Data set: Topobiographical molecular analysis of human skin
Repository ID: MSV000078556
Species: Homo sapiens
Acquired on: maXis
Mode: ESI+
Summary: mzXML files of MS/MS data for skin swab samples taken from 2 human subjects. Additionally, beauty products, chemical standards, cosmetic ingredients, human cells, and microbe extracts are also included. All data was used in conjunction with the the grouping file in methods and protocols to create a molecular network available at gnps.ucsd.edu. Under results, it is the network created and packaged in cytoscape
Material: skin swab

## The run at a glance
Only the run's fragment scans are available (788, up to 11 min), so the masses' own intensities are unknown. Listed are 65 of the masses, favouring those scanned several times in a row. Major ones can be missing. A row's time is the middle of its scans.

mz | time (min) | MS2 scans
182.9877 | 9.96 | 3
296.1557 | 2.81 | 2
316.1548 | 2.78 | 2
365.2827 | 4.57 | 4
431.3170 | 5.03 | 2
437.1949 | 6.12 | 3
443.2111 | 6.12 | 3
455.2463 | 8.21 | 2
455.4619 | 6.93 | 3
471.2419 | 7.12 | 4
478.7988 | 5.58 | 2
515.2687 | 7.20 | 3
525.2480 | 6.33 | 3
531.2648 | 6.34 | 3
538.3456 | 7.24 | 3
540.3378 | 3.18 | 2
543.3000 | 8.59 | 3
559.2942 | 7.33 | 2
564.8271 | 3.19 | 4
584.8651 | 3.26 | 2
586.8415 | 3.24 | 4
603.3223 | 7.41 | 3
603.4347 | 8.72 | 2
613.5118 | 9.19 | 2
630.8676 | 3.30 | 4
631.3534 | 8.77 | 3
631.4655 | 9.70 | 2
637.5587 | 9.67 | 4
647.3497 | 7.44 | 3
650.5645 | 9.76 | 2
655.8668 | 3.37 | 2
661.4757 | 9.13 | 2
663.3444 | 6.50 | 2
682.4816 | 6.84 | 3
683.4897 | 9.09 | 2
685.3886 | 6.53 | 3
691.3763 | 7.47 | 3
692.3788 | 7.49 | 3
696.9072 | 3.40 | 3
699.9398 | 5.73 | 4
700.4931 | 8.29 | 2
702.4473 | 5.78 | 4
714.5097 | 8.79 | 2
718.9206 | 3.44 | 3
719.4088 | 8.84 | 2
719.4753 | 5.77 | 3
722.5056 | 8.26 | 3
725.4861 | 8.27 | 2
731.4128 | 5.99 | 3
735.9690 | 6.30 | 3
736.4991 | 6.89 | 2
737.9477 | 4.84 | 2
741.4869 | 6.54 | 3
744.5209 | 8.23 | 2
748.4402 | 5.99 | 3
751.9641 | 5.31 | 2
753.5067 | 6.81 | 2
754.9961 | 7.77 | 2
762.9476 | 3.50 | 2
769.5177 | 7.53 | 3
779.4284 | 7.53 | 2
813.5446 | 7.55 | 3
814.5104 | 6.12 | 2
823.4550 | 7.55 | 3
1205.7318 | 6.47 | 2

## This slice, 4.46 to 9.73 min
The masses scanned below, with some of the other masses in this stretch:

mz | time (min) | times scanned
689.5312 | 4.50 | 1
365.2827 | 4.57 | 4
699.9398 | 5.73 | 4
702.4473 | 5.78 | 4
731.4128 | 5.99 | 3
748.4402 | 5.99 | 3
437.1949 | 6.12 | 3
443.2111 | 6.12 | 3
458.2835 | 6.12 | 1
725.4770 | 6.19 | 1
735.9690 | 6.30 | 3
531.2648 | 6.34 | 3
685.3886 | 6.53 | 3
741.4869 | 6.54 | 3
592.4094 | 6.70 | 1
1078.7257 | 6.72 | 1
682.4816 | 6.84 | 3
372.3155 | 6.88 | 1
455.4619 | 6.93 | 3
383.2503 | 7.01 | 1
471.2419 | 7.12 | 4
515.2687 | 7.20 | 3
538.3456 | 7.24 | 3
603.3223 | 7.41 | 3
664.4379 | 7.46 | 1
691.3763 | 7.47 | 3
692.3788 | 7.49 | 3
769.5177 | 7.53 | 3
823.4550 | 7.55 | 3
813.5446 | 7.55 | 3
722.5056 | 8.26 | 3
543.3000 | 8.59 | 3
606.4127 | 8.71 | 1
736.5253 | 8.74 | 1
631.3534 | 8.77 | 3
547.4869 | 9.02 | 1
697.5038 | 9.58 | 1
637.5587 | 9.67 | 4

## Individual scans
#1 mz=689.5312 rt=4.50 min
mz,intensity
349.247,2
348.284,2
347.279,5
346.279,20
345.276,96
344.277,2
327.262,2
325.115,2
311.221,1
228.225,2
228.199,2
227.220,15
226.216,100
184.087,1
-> Best ion formula, uncertain: C36H73N4O8+. Confidence 0.86. Likely class: Carboxylic acids and derivatives.
Peak assignments: m/z 226.216 C14H28NO+

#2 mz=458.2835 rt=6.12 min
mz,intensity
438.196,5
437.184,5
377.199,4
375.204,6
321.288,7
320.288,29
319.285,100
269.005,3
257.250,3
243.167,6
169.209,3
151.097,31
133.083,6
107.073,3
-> Ion C20H44NO8S+, likely [M+NH4]+ of C20H40O8S; structure open. Confidence 0.87.
Peak assignments: m/z 151.097 C6H15O4+ | m/z 319.285 C18H39O4+ | m/z 377.199 C18H33O6S+
Structure candidates for C20H40O8S [M+NH4]+, most likely first: CCCCCCCCCCCCOCCOCCOCCOS(=O)(=O)OC(C)=O (in silico), p=19% | something else, p=81%

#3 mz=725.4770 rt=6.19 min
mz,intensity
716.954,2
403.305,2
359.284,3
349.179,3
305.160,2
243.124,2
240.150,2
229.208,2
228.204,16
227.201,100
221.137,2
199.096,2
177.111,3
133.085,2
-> Best ion formula, uncertain: C36H69O14+. Confidence 0.65.
Structure candidates for C36H68O14 [M+H]+, most likely first: CCCCCCCCCCCC(=O)OCCOCCOCCOCCOCCOCCOCCOCCOCCOC(=O)CCCCC(=O)O, p=13% | something else, p=87%

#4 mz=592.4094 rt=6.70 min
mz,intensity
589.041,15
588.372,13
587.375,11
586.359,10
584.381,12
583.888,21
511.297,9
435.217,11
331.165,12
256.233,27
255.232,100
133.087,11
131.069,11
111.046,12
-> Best ion formula, uncertain: C30H58NO10+. This spectrum alone may not be enough to confirm it. Confidence 0.52.
Peak assignments: m/z 131.069 C6H11O3+ | m/z 255.232 C16H31O2+ | m/z 435.217 C20H35O10+

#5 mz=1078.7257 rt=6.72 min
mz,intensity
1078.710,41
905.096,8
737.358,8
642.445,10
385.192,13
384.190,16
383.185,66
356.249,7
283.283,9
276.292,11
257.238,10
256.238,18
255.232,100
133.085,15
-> Ion C56H104NO18+, likely [2M+NH4]+ of C28H50O9; structure open. Confidence 0.85. Likely class: Fatty Acyls. Another ion of the same compound would help confirm this.
Peak assignments: m/z 255.232 C16H31O2+ | m/z 642.445 C31H64NO12+ | m/z 737.358 C34H57O17+ | m/z 1078.710 C56H104NO18+ (precursor)

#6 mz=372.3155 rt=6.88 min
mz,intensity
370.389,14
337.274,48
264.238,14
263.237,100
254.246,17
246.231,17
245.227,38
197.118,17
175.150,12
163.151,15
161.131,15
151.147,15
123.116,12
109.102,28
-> A weak lead: MG 18:2, C21H38O4, [M+NH4]+. Confidence 0.56.
Peak assignments: m/z 109.102 C8H13+ | m/z 123.116 C9H15+ | m/z 151.147 C11H19+ | m/z 161.131 C12H17+ | m/z 197.118 C11H17O3+ | m/z 245.227 C18H29+ | m/z 254.246 C16H32NO+ | m/z 263.237 C18H31O+ | m/z 337.274 C21H37O3+ (H2O + NH3 lost)

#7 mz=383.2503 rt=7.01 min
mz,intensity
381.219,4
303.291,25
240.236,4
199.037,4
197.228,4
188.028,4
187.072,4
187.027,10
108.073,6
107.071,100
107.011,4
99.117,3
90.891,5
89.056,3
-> Likely 2-(2-tetradecoxyethoxy)ethyl hydrogen sulfate, CCCCCCCCCCCCCCOCCOCCOS(=O)(=O)O or a close isomer (C18H38O6S, [M+H]+). Confidence 0.73.
Peak assignments: m/z 107.071 C4H11O3+ | m/z 187.027 C4H11O6S+ | m/z 303.291 C18H39O3+ (SO3 lost)

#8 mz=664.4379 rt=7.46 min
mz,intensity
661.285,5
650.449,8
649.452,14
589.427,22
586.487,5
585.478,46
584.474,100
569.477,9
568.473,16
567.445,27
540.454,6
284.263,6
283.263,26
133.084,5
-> Best ion formula, uncertain: C30H66NO12S+.

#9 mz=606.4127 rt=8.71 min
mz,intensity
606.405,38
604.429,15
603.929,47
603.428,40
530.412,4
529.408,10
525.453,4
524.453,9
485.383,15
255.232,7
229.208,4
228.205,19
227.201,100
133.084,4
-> Best ion formula, uncertain: C33H61KNO6+. Another ion of the same compound would help confirm this.

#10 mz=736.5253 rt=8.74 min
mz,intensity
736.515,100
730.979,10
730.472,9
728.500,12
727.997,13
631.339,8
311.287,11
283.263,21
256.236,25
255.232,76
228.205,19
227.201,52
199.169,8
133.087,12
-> A weak lead: HexCer 34:2;O3, C40H75NO9, [M+Na]+. Another ion of the same compound would help confirm this. Confidence 0.62.
Peak assignments: m/z 199.169 C12H23O2+ | m/z 255.232 C16H31O2+ | m/z 283.263 C18H35O2+

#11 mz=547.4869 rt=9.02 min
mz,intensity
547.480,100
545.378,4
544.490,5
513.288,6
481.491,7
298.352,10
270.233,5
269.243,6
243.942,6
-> Best ion formula, uncertain: C32H68O4P+.

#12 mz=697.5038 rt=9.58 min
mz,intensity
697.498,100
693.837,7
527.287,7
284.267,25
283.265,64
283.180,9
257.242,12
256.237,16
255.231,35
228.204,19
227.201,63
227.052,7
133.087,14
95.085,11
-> Best ion formula, uncertain: C42H70N2O4P+. Another ion of the same compound would help confirm this.

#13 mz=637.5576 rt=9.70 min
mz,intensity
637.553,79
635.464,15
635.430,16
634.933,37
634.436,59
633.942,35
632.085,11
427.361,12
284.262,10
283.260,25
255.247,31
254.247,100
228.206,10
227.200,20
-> Best ion formula, uncertain: C39H74NO5+. What was isolated is the M+1 isotope of that ion.

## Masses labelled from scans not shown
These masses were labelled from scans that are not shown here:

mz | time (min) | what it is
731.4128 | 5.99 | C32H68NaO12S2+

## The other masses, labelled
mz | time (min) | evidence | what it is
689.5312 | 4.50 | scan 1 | tentatively C36H73N4O8+
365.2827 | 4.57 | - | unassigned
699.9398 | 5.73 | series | probably an ethoxylated polymer, one of a series 44.026 Da apart in neutral mass
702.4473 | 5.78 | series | probably an ethoxylated polymer, one of a series 44.026 Da apart in neutral mass
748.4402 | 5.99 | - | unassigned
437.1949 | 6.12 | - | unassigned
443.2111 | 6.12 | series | probably an ethoxylated polymer, one of a series 44.026 Da apart in neutral mass
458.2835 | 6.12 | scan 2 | probably C20H40O8S [M+NH4]+
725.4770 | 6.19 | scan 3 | tentatively C36H69O14+
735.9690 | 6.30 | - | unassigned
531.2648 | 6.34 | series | probably an ethoxylated polymer, one of a series 44.026 Da apart in neutral mass
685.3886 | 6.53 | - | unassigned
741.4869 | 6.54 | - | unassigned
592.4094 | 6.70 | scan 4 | tentatively C30H58NO10+, in a PEG-type series, so probably a contaminant
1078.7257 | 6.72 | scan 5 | probably C28H50O9 [2M+NH4]+
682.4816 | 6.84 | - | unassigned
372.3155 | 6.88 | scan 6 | tentatively MG 18:2, C21H38O4 [M+NH4]+
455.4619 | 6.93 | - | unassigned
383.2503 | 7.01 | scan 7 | likely 2-(2-tetradecoxyethoxy)ethyl hydrogen sulfate or an isomer, C18H38O6S [M+H]+, usually a lab contaminant
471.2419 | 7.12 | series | probably an ethoxylated polymer, one of a series 44.026 Da apart in neutral mass
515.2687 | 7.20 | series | probably an ethoxylated polymer, one of a series 44.026 Da apart in neutral mass
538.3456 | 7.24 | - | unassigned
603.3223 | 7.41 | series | probably an ethoxylated polymer, one of a series 44.026 Da apart in neutral mass
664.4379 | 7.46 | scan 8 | tentatively C30H66NO12S+
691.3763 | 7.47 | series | probably an ethoxylated polymer, one of a series 44.026 Da apart in neutral mass
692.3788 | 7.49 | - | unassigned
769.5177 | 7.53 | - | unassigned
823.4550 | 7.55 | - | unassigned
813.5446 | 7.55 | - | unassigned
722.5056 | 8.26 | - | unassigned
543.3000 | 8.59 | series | probably an ethoxylated polymer, one of a series 44.026 Da apart in neutral mass
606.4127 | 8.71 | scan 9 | tentatively C33H61KNO6+
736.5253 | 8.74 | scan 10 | tentatively HexCer 34:2;O3, C40H75NO9 [M+Na]+
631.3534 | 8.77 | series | probably an ethoxylated polymer, one of a series 44.026 Da apart in neutral mass
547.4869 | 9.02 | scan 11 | tentatively C32H68O4P+
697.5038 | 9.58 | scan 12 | tentatively C42H70N2O4P+
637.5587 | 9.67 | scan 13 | perhaps an isotope peak of C39H74NO5+